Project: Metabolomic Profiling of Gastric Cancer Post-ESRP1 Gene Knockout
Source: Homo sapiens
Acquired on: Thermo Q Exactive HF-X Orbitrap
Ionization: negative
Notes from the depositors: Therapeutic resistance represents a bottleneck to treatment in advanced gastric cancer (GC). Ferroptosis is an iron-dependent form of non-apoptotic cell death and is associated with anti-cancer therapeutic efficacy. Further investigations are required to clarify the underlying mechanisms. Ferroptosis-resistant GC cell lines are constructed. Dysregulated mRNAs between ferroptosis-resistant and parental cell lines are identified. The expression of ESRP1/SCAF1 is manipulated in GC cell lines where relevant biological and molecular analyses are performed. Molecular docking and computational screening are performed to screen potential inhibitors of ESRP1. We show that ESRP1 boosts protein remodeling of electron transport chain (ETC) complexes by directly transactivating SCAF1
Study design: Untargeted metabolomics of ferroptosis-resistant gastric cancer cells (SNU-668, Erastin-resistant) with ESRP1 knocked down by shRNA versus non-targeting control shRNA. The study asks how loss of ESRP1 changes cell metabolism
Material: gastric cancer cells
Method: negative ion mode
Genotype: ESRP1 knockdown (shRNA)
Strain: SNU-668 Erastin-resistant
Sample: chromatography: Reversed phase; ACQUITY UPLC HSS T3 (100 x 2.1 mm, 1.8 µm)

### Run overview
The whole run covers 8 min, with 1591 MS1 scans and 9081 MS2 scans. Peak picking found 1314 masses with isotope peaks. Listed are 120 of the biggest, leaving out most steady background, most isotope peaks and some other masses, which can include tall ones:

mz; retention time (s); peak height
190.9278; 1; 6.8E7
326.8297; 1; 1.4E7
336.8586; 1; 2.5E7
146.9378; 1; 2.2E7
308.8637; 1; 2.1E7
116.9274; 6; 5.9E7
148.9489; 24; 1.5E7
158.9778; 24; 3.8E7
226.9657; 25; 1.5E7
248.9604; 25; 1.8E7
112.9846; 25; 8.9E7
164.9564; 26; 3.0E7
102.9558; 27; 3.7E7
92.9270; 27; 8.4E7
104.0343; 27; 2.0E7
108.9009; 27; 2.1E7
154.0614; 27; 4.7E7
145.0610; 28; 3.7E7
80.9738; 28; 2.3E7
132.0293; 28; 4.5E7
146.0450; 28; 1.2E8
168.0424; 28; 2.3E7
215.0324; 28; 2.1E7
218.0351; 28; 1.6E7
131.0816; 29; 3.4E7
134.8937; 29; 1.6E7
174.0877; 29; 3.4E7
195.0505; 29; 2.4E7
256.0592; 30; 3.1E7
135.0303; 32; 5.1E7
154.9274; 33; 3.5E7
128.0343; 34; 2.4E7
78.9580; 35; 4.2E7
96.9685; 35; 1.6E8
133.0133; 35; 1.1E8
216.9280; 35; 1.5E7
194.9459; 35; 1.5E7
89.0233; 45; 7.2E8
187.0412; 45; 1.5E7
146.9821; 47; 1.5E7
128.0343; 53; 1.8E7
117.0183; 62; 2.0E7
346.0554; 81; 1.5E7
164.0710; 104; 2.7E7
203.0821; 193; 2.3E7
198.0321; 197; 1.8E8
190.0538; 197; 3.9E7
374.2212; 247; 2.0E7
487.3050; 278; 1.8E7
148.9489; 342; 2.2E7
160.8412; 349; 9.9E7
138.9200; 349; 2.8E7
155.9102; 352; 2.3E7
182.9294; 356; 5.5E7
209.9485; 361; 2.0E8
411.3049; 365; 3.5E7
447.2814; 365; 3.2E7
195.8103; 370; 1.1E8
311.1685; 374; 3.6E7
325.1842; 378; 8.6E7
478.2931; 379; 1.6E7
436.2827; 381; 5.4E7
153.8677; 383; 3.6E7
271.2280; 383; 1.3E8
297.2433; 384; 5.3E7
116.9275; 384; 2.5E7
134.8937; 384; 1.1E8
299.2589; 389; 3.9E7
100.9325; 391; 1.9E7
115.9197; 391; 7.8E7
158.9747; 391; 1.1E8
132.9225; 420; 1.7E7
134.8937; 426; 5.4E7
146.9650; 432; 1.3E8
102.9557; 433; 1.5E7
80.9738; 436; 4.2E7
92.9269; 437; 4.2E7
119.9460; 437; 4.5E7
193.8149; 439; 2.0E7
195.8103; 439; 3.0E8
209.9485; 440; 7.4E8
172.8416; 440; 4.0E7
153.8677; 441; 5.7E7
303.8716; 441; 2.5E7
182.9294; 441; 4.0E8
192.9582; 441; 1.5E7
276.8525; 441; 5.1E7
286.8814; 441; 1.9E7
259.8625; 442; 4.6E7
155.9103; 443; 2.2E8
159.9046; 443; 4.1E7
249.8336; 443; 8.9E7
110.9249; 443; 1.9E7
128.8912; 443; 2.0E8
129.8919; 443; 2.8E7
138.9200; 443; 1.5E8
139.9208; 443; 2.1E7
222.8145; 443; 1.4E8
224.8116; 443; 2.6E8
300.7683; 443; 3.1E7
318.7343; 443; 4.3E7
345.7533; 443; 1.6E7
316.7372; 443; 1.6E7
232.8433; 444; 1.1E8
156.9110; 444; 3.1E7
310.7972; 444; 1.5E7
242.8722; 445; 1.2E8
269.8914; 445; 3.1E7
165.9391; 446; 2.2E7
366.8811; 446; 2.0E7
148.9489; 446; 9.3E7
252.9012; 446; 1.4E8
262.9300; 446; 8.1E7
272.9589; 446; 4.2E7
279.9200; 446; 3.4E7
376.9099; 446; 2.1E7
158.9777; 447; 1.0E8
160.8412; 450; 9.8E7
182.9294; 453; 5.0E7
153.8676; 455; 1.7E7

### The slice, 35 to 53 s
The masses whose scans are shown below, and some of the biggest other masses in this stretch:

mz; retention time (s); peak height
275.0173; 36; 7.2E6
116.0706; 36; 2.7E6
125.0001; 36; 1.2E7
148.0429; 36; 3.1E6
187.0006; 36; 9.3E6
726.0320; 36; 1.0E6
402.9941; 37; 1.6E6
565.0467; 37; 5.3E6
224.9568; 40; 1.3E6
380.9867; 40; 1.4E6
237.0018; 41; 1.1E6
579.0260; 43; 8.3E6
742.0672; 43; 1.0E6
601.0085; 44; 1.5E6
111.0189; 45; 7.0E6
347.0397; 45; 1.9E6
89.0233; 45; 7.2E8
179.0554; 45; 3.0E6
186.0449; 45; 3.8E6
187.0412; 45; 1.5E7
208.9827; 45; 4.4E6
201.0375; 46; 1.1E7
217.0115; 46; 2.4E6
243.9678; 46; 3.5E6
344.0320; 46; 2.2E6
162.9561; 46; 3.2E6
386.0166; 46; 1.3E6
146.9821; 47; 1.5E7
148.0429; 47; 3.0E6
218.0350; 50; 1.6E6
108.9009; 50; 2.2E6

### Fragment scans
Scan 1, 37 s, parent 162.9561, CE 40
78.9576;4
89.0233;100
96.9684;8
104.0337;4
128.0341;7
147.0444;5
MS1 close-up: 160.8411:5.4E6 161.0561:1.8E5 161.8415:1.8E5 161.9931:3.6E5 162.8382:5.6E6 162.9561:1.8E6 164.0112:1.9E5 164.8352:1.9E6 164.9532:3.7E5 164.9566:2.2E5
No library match. No formula scored well. The spectrum may be mixed.

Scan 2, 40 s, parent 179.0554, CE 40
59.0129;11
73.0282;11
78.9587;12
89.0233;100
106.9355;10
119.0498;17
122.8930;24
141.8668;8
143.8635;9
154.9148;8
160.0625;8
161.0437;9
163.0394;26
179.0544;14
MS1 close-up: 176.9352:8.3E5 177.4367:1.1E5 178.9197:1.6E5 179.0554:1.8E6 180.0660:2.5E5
The ion is C6H11O6-. (p = 0.90).
Peak formulas, by exact mass:
  59.0129: C2H3O2-
  73.0282: C3H5O2-
  89.0233: C3H5O3- loss of C3H6O3
  161.0437: C6H9O5- loss of H2O
  179.0544: C6H11O6- precursor

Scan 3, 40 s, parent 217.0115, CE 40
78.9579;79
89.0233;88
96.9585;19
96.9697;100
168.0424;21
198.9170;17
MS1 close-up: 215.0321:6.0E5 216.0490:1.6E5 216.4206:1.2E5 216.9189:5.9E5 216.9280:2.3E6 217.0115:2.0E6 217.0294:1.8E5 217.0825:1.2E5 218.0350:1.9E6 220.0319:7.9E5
The ion is C4H10O8P-. (p = 0.99). Class: Organic phosphoric acids and derivatives.
Peak formulas, by exact mass:
  78.9579: O3P-
  89.0233: C3H5O3-
  96.9697: H2O4P-

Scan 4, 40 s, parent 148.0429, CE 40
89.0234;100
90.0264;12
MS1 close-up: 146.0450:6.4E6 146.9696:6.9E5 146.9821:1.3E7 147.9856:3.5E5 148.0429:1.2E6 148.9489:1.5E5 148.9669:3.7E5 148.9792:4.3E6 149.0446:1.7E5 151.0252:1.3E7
Ion formula probably C5H8NO4-. What was isolated is the M+2 isotope of that ion. (p = 0.64)

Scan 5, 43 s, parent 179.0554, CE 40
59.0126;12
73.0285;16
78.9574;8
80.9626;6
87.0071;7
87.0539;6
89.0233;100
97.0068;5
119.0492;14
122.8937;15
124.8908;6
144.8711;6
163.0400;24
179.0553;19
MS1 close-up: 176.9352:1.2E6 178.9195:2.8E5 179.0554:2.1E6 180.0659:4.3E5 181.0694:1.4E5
The ion is C6H11O6-. (p = 0.90).
Peak formulas, by exact mass:
  59.0126: C2H3O2-
  73.0285: C3H5O2-
  89.0233: C3H5O3- loss of C3H6O3
  179.0553: C6H11O6- precursor

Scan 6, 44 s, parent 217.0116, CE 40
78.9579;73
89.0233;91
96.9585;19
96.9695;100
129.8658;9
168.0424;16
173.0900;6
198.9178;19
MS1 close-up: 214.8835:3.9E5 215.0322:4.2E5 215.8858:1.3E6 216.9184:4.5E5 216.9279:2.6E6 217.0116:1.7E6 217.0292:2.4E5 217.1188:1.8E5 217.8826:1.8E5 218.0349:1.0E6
The ion is C4H10O8P-. (p = 0.99). Class: Organic phosphoric acids and derivatives.
Peak formulas, by exact mass:
  78.9579: O3P-
  89.0233: C3H5O3-
  96.9695: H2O4P-

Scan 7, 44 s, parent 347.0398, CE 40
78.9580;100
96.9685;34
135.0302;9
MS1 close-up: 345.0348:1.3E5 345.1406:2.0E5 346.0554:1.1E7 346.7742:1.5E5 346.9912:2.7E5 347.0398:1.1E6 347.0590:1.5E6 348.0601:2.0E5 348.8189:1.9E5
C10H13N4O8P, seen as [M-H]-. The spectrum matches Inosine-5'-monophosphate, P(=O)(O)(O)OCC1OC(n2cnc3c(=O)[nH]cnc32)C(O)C1O (MSI level 2). Belongs to Nucleosides, nucleotides, and analogues / Purine nucleotides.
Peak formulas, by exact mass:
  78.9580: O3P- metaphosphate
  96.9685: H2O4P- dihydrogen phosphate
  135.0302: C5H3N4O- from *n1cnc2c(=O)[nH]cnc21

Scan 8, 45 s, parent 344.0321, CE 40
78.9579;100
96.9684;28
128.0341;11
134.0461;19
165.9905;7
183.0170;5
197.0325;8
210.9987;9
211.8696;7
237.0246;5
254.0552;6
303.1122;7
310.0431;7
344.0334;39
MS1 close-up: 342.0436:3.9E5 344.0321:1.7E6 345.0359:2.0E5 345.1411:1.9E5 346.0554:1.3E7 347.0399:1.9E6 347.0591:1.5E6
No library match. No formula scored well.

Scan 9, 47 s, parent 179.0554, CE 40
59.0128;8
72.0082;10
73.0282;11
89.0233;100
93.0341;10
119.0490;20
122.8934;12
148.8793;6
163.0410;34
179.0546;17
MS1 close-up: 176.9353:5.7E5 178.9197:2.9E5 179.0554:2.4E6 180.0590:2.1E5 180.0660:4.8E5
The ion is C6H11O6-. (p = 0.90).
Peak formulas, by exact mass:
  59.0128: C2H3O2-
  73.0282: C3H5O2-
  89.0233: C3H5O3- loss of C3H6O3
  179.0546: C6H11O6- precursor

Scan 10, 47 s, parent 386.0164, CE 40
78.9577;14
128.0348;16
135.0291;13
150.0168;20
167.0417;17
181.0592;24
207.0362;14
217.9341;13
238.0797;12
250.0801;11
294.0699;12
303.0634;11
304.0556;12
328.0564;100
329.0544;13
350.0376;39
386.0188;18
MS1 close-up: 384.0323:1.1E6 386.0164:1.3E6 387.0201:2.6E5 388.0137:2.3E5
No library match. No formula scored well. Neutral losses: HCl to 350.0376.

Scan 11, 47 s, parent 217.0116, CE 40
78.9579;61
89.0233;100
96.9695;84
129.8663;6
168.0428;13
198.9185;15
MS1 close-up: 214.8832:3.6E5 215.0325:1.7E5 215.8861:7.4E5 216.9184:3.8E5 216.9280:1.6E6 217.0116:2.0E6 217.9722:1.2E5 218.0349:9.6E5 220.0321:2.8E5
The ion is C4H10O8P-. (p = 0.99). Class: Organic phosphoric acids and derivatives.
Peak formulas, by exact mass:
  78.9579: O3P-
  89.0233: C3H5O3-
  96.9695: H2O4P-

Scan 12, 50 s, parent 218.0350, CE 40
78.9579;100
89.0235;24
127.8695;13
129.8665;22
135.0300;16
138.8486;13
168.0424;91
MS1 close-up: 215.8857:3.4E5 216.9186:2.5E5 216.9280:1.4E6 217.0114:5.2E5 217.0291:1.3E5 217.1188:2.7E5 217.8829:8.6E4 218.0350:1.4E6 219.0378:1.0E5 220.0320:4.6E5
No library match. No formula scored well.

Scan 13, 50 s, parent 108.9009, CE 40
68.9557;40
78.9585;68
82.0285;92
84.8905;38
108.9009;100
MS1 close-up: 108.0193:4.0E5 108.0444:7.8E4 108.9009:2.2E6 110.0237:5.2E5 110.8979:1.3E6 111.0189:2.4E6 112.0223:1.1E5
Reads as inorganic or metal-containing ion. (p = 0.65)

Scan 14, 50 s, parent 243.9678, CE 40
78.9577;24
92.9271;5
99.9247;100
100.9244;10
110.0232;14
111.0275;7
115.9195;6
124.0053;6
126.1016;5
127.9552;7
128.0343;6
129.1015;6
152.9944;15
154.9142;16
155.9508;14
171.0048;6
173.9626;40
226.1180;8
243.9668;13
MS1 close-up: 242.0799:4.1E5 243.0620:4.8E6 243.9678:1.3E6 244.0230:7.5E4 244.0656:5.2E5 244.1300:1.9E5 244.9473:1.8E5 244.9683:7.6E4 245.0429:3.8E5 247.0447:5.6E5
Reads as inorganic or metal-containing ion. (p = 0.80)

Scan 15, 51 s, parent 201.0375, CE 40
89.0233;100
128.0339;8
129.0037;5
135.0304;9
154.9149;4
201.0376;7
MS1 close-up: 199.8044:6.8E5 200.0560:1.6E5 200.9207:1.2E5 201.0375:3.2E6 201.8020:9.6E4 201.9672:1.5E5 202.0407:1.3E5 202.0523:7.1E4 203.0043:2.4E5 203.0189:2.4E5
Ion formula probably C6H10NaO6-. Another ion of the same compound would help confirm this. (p = 0.88).
Peak formulas, by exact mass:
  89.0233: C3H5O3-
  201.0376: C6H10NaO6- precursor

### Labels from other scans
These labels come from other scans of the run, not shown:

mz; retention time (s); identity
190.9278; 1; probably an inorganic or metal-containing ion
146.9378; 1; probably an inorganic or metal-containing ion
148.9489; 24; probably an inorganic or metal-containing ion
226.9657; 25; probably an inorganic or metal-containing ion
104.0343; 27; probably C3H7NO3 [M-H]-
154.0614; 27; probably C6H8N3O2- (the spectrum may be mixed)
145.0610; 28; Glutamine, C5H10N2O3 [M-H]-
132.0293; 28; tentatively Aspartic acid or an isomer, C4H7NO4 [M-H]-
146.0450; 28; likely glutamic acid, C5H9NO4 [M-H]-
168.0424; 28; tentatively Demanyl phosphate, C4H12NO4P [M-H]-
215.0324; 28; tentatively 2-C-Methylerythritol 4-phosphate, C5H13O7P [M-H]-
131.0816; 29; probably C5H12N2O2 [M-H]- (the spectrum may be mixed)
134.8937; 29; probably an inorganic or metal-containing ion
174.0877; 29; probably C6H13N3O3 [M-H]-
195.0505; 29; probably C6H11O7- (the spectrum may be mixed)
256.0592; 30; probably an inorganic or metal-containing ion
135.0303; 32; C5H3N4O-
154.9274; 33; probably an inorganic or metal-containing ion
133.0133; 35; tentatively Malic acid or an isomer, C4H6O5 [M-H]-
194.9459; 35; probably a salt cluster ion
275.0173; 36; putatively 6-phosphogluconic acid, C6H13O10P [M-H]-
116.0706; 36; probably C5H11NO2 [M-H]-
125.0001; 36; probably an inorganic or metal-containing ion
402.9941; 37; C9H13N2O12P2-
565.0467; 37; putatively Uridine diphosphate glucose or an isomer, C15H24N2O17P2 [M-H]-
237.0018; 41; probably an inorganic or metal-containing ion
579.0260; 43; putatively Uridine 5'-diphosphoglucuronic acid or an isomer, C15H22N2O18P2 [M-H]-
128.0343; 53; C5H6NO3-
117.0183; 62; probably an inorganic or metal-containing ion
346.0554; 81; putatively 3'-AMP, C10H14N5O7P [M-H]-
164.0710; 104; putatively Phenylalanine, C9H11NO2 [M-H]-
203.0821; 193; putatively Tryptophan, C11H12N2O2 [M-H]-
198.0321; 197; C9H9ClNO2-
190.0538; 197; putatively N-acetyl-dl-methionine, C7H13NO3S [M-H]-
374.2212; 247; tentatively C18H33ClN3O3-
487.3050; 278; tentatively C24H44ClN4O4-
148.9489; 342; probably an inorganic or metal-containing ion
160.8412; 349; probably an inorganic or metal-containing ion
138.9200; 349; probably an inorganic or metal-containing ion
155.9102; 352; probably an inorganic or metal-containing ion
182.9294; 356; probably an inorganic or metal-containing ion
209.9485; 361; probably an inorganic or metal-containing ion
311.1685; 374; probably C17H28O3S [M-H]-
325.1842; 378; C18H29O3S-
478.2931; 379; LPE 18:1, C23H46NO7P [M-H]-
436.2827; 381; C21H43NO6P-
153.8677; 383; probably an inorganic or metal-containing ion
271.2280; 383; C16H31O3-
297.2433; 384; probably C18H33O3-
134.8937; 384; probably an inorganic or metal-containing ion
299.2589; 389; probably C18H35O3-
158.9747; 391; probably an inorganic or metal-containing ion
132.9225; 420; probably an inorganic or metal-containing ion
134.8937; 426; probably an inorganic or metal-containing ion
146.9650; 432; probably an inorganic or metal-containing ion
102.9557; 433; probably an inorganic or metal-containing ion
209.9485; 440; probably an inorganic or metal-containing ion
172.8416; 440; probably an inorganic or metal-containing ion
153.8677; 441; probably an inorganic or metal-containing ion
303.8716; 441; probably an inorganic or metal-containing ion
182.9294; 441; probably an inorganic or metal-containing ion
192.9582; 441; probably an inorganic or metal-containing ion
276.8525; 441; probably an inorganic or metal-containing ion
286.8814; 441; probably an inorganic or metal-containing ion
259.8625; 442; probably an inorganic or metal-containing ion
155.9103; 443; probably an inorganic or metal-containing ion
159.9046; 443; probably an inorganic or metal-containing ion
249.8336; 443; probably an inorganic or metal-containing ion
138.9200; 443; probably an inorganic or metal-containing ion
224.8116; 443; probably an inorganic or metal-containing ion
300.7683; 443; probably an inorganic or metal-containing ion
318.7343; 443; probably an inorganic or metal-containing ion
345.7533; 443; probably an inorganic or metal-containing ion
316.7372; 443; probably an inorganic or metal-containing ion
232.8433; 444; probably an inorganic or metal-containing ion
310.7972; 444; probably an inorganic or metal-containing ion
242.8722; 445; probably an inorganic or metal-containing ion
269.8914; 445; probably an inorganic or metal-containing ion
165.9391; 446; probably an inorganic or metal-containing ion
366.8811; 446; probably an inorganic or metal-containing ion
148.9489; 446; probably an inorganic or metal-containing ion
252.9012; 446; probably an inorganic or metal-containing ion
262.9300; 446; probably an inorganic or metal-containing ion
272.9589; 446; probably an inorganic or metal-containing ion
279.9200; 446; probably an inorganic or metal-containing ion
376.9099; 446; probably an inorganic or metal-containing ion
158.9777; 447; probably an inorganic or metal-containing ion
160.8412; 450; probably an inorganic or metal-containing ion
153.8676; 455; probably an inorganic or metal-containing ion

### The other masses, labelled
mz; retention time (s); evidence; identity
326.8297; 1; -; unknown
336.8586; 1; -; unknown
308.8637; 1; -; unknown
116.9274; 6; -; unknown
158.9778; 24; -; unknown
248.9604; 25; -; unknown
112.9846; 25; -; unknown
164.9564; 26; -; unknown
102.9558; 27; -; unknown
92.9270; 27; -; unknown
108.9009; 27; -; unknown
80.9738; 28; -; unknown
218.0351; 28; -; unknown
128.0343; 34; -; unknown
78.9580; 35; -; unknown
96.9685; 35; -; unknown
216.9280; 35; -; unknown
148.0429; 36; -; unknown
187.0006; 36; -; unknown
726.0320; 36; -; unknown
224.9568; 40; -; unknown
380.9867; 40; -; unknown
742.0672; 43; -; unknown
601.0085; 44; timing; probably [M+Na-2H]- of the molecule that gives 579.0260 (putatively Uridine 5'-diphosphoglucuronic acid or an isomer)
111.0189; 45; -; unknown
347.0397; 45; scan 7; putatively Inosine-5'-monophosphate, C10H13N4O8P [M-H]-
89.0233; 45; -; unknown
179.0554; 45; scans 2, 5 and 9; C6H11O6-
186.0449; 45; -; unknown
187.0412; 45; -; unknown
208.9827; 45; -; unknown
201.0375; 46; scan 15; tentatively C6H10NaO6-
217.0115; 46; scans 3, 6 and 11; C4H10O8P-
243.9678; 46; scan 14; probably an inorganic or metal-containing ion
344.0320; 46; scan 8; unknown
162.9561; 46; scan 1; unknown
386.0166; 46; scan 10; unknown
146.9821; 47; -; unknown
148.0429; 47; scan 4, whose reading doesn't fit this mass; unknown
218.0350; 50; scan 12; unknown
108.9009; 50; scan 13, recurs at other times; probably an inorganic or metal-containing ion (perhaps background, or a peak's tail)
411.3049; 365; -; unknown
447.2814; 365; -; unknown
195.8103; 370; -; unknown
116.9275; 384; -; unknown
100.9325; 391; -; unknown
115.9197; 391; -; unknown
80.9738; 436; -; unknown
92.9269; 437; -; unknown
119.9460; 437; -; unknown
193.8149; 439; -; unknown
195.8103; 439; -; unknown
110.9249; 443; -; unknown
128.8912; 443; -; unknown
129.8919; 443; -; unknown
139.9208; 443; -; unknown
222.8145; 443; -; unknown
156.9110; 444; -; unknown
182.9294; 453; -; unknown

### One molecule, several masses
- At 43 s, 2 masses probably come from one molecule, putatively Uridine 5'-diphosphoglucuronic acid or an isomer (C15H22N2O18P2): 579.0260 [M-H]- and 601.0085 [M+Na-2H]-.